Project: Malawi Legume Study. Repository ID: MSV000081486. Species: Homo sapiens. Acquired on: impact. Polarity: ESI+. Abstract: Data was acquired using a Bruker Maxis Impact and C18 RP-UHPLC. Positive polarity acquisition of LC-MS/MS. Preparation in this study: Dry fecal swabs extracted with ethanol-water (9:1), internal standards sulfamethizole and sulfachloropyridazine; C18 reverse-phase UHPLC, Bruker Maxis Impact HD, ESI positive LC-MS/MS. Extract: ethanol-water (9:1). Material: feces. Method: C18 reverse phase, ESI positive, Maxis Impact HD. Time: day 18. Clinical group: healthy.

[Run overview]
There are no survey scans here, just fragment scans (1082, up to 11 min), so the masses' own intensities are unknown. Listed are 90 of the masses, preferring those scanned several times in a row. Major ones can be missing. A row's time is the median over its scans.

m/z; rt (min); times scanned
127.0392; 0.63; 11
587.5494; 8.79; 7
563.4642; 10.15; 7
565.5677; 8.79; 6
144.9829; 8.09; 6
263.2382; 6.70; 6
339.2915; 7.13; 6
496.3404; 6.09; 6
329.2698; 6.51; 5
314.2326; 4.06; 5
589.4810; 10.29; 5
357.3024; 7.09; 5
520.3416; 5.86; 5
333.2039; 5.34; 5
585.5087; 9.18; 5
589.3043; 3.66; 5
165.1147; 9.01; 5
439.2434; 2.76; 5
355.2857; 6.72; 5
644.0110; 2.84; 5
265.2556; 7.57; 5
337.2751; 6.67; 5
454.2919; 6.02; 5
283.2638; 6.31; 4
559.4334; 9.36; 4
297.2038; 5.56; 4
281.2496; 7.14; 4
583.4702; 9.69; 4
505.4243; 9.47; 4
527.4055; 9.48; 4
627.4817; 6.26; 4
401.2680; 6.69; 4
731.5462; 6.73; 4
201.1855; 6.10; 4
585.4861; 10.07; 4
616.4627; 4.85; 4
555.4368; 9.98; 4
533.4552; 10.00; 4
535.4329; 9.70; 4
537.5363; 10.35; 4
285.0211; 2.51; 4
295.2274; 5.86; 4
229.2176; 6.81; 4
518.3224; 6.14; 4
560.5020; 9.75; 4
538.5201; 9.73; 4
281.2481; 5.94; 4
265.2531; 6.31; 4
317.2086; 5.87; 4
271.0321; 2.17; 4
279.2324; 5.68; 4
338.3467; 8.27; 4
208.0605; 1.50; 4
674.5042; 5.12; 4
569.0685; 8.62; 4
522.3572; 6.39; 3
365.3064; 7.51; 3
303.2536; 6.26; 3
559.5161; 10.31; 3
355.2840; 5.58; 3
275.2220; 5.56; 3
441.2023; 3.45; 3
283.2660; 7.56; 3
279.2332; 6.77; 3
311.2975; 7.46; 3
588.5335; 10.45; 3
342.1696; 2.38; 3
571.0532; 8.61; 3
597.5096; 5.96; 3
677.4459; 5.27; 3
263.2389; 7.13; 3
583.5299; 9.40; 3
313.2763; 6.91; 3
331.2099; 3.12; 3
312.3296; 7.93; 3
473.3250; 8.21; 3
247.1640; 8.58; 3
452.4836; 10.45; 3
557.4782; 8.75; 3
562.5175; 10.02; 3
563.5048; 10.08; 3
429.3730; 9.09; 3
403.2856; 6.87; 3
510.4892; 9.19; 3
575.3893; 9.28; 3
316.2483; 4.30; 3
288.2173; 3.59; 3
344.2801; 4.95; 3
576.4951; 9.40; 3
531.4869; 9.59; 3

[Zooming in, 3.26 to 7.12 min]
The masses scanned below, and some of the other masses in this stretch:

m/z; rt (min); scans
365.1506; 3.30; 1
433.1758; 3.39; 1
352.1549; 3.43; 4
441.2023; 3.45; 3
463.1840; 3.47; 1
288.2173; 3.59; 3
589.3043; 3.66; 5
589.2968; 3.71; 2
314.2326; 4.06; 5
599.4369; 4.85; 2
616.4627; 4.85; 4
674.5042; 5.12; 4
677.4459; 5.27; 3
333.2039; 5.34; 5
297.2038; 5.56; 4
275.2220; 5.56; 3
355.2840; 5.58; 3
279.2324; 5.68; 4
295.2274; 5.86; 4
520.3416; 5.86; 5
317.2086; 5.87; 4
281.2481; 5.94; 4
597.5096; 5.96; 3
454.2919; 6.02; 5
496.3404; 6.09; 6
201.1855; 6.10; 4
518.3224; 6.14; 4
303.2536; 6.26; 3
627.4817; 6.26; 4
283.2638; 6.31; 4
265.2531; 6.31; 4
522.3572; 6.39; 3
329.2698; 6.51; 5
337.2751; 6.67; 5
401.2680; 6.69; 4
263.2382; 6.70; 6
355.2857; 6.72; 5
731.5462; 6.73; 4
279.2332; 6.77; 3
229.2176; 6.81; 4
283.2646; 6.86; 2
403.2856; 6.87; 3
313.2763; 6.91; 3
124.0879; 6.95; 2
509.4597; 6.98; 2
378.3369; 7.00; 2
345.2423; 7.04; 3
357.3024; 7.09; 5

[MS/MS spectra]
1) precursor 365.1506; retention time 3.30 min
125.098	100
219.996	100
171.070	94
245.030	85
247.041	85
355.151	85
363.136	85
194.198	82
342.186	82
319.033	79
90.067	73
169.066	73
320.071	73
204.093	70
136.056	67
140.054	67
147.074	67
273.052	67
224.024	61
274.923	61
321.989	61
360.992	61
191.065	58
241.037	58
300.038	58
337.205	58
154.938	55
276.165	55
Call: Ion formula probably C19H22N2NaO4+. This ion alone may not settle the call.

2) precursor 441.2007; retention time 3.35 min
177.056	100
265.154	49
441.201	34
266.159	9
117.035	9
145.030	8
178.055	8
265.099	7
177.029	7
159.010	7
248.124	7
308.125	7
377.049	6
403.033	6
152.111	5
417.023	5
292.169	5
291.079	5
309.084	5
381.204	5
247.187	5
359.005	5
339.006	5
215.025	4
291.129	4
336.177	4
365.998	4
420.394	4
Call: [M+H]+ of C24H28N2O6; probably Diferuloyl putrescine, COc1cc(C=CC(=O)NCCCCNC(=O)C=Cc2ccc(O)c(OC)c2)ccc1O or a near isomer. (p = 0.76). Likely class: Cinnamic acids and derivatives.
Possible structures for C24H28N2O6 [M+H]+ (probability): 0.47 Diferuloyl putrescine, COc1cc(C=CC(=O)NCCCCNC(=O)C=Cc2ccc(O)c(OC)c2)ccc1O; 0.13 COc1ccc(C=CC(=O)NCCCCNC(=O)C=Cc2ccc(OC)c(O)c2)cc1O; 0.03 COc1cc(C=CC(=O)N(CCCCN)C(=O)C=Cc2ccc(O)c(OC)c2)ccc1O; 0.37 something else
Peaks: 441.201: C24H29N2O6+ (precursor); 292.169: C20H22NO+; 265.154: C14H21N2O3+; 265.099: C16H13N2O2+; 177.056: C10H9O3+; 177.029: C8H5N2O3+; 145.030: C9H5O2+; 117.035: C8H5O+

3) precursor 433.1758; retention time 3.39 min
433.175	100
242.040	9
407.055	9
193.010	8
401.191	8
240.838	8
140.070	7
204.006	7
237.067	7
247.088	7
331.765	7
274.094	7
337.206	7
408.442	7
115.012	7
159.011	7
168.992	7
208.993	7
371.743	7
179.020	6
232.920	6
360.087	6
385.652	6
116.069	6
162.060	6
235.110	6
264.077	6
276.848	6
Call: Ion formula probably C23H26N2NaO5+. This ion alone may not settle the call.

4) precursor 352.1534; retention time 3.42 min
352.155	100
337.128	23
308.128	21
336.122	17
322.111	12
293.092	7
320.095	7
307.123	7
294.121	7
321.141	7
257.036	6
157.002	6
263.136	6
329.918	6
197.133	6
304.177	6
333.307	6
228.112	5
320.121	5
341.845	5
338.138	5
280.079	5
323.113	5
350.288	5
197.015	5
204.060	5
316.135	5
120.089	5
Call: Ion formula probably C21H22NO4+.

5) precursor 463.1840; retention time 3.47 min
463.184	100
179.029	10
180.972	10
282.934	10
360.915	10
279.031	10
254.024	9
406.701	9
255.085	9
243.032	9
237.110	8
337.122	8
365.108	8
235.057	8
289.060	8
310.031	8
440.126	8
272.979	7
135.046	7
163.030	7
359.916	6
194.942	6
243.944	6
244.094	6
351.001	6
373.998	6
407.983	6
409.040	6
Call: Appears at about the same time as scan 2, and together they fit one molecule, C24H28N2O6, as [M+H]+ there and [M+Na]+ here. That would make the ion C24H28N2NaO6+.

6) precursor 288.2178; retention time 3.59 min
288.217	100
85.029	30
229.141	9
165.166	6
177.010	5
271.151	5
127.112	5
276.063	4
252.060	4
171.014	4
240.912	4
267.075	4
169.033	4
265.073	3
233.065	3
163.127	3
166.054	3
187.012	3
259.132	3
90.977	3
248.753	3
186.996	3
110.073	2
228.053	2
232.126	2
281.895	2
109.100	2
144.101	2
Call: The ion is C15H30NO4+.

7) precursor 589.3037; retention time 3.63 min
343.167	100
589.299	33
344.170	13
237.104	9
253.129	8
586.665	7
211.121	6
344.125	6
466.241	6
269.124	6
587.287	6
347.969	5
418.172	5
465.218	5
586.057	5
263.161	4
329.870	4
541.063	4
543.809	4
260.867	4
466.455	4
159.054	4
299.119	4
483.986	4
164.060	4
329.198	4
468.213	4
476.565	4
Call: [M+H]+ of C33H40N4O6; best candidate, uncertain: C=CC1=C(C)C(CC2=NC(=Cc3[nH]c(CC4NC(=O)C(C)=C4CC)c(C)c3CCC(=O)O)C(CCC(=O)O)=C2C)NC1=O. (p = 0.67).
Possible structures for C33H40N4O6 [M+H]+ (probability): 0.67 C=CC1=C(C)C(CC2=NC(=Cc3[nH]c(CC4NC(=O)C(C)=C4CC)c(C)c3CCC(=O)O)C(CCC(=O)O)=C2C)NC1=O; 0.33 something else
Peaks: 589.299: C33H41N4O6+ (precursor); 344.125: C17H18N3O5+; 299.119: C20H15N2O+; 269.124: C11H17N4O4+; 263.161: C11H23N2O5+; 253.129: C11H17N4O3+; 237.104: C15H13N2O+

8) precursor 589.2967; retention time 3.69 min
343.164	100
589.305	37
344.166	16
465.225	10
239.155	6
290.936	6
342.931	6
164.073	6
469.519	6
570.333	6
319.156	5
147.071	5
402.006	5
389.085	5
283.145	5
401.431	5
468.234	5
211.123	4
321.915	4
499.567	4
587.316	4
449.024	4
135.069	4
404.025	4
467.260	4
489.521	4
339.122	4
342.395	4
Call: C33H39N4O6+; most likely C33H38N4O6 as [M+H]+. No structure assigned. What was isolated is the M+2 isotope of that ion. (p = 0.72)

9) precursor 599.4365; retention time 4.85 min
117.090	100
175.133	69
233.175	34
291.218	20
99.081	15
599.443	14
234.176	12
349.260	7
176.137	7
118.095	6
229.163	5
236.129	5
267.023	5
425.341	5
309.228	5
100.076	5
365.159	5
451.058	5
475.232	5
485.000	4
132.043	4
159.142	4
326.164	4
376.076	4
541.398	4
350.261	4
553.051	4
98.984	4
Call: [M+H]+ of C30H62O11: PPG (10), CC(O)COC(C)COC(C)COC(C)COC(C)COC(C)COC(C)COC(C)COC(C)COC(C)CO, or an isomer much like it. (p = 0.92). Likely class: Organooxygen compounds.
Possible structures for C30H62O11 [M+H]+ (probability): 0.42 PPG (10), CC(O)COC(C)COC(C)COC(C)COC(C)COC(C)COC(C)COC(C)COC(C)COC(C)CO; 0.13 CC(O)COC(C)COC(C)COC(C)COC(C)COCC(C)OCC(C)OCC(C)OCC(C)OCC(C)O; 0.45 something else
Peaks: 599.443: C30H63O11+ (precursor); 541.398: C27H57O10+; 349.260: C18H37O6+; 309.228: C15H33O6+; 291.218: C15H31O5+; 233.175: C12H25O4+; 175.133: C9H19O3+; 117.090: C6H13O2+; 99.081: C6H11O+

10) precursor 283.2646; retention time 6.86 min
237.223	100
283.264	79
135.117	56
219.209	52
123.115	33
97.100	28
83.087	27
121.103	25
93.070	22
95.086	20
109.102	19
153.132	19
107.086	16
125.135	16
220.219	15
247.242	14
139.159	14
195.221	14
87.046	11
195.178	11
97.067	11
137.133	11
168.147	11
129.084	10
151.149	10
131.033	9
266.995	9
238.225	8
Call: Probably FA 16:1 ethyl ester, C18H34O2, as [M+H]+. (p = 0.76).
Peaks: 283.264: C18H35O2+ (precursor); 247.242: C18H31+; 237.223: C16H29O+; 219.209: C16H27+; 151.149: C11H19+; 137.133: C10H17+; 135.117: C10H15+; 121.103: C9H13+; 109.102: C8H13+; 107.086: C8H11+; 97.100: C7H13+; 97.067: C6H9O+; 95.086: C7H11+; 93.070: C7H9+; 87.046: C4H7O2+; 83.087: C6H11+

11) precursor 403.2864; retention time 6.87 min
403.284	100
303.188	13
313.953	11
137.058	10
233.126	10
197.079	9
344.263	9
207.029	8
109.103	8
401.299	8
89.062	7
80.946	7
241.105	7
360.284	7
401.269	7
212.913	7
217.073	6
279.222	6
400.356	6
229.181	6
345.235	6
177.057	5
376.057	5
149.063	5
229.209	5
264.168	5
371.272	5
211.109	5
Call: Ion formula probably C23H40NaO4+. This ion alone may not settle the call.

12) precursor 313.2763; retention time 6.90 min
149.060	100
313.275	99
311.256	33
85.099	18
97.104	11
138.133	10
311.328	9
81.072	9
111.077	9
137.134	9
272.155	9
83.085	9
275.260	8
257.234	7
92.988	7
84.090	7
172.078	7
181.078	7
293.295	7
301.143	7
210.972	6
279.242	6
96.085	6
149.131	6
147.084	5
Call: Ion formula probably C19H37O3+. A better scan would help confirm this.

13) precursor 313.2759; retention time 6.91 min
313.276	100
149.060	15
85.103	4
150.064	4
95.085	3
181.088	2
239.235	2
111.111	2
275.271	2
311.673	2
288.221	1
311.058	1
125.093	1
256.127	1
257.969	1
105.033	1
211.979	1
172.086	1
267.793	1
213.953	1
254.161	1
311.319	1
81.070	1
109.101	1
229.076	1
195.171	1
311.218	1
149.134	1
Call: Ion formula probably C19H37O3+. A better scan would help confirm this.

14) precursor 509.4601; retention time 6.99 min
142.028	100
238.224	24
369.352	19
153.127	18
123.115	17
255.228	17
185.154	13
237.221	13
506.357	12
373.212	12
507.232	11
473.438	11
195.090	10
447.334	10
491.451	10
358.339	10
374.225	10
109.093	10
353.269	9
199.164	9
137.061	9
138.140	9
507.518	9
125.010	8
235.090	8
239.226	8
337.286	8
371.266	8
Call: The ion is C32H61O4+. A better scan would help confirm this. Much of the strong signal is not assigned to this ion.

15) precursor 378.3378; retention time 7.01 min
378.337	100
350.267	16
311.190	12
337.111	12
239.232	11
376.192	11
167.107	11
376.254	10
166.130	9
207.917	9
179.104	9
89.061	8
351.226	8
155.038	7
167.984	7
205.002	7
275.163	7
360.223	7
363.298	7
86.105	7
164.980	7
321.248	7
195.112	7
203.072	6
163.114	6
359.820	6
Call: Ion formula probably C22H45NNaO2+. This ion alone may not settle the call.

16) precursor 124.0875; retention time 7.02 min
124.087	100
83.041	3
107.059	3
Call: Ion formula probably C6H10N3+. A better scan would help confirm this.

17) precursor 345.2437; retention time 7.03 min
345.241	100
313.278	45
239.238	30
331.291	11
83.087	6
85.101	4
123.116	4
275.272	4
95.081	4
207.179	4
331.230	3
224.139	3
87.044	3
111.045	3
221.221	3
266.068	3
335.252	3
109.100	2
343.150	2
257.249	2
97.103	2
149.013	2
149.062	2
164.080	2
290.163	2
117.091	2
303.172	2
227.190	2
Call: Ion formula probably C20H34NaO3+. This ion alone may not settle the call.

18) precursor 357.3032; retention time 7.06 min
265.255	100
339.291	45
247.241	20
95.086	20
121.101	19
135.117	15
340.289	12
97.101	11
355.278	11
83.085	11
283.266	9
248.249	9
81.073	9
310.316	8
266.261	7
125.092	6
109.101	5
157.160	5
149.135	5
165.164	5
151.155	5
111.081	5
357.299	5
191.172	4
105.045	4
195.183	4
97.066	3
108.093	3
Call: C21H41O4+; most likely C21H40O4 as [M+H]+. No structure assigned. (p = 0.89). Likely class: Glycerolipids.
Peaks: 357.299: C21H41O4+ (precursor); 339.291: C21H39O3+; 283.266: C18H35O2+; 265.255: C18H33O+; 247.241: C18H31+; 165.164: C12H21+; 157.160: C10H21O+; 149.135: C11H17+; 135.117: C10H15+; 121.101: C9H13+; 111.081: C7H11O+; 109.101: C8H13+; 97.101: C7H13+; 95.086: C7H11+; 83.085: C6H11+

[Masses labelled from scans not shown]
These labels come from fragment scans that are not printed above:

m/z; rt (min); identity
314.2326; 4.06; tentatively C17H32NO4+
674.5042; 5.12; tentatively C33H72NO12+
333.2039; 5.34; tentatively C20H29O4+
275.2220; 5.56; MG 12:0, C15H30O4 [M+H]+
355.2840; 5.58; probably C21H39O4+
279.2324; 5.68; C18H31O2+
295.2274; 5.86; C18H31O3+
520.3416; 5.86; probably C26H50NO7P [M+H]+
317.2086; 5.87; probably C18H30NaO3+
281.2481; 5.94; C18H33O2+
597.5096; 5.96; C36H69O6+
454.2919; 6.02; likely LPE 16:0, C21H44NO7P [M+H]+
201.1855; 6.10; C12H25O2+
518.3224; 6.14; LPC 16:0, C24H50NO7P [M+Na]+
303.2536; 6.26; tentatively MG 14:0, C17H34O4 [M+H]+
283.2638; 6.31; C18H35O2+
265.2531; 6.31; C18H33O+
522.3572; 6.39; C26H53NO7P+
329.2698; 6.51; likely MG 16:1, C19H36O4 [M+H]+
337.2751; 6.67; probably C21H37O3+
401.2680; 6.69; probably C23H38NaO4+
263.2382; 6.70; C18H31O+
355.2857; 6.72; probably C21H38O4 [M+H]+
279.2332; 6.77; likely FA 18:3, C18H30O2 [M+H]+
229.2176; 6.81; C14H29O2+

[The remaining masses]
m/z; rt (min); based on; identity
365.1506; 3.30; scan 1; tentatively C19H22N2NaO4+
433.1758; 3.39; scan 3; tentatively C23H26N2NaO5+
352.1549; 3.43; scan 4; tentatively C21H22NO4+
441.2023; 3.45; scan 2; likely Diferuloyl putrescine or an isomer, C24H28N2O6 [M+H]+
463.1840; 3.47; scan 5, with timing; probably [M+Na]+ of the molecule that gives 441.2023 (likely Diferuloyl putrescine or an isomer)
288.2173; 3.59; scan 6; probably C15H30NO4+
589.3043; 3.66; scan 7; tentatively C=CC1=C(C)C(CC2=NC(=Cc3[nH]c(CC4NC(=O)C(C)=C4CC)c(C)c3CCC(=O)O)C(CCC(=O)O)=C2C)NC1=O, C33H40N4O6 [M+H]+
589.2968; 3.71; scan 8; perhaps an isotope peak of C33H39N4O6+
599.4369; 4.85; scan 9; PPG (10) or an isomer, C30H62O11 [M+H]+, usually a lab contaminant
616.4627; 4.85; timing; probably [M+NH4]+ of the molecule that gives 599.4369 (PPG (10) or an isomer), usually a lab contaminant
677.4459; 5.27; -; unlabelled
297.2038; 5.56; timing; probably [M+Na]+ of the molecule that gives 275.2220 (MG 12:0)
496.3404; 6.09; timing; probably [M+H]+ of the molecule that gives 518.3224 (LPC 16:0)
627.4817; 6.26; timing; probably [2M+Na]+ of the molecule that gives 303.2536 (tentatively MG 14:0)
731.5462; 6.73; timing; probably [2M+Na]+ of the molecule that gives 355.2857 (C21H38O4)
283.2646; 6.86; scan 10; likely FA 16:1 ethyl ester, C18H34O2 [M+H]+
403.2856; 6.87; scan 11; tentatively C23H40NaO4+
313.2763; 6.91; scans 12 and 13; tentatively C19H37O3+
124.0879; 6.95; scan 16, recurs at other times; tentatively C6H10N3+ (perhaps background, or a peak's tail)
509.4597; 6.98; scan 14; probably C32H61O4+ (the spectrum may be mixed)
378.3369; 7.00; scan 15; tentatively C22H45NNaO2+
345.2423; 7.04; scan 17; tentatively C20H34NaO3+
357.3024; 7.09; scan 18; probably C21H40O4 [M+H]+

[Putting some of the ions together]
- At 3.45 min, 2 masses probably come from one molecule, likely Diferuloyl putrescine or an isomer (C24H28N2O6): 441.2023 [M+H]+ and 463.1840 [M+Na]+.
- At 4.85 min, 2 masses probably come from one molecule, PPG (10) or an isomer (C30H62O11), usually a lab contaminant: 599.4369 [M+H]+ and 616.4627 [M+NH4]+.
- At 5.56 min, 2 masses probably come from one molecule, MG 12:0 (C15H30O4): 275.2220 [M+H]+ and 297.2038 [M+Na]+.
- At 6.14 min, 2 masses probably come from one molecule, LPC 16:0 (C24H50NO7P): 518.3224 [M+Na]+ and 496.3404 [M+H]+.
- At 6.26 min, 2 masses probably come from one molecule, tentatively MG 14:0 (C17H34O4): 303.2536 [M+H]+ and 627.4817 [2M+Na]+.
- At 6.72 min, 2 masses probably come from one molecule, C21H38O4: 355.2857 [M+H]+ and 731.5462 [2M+Na]+.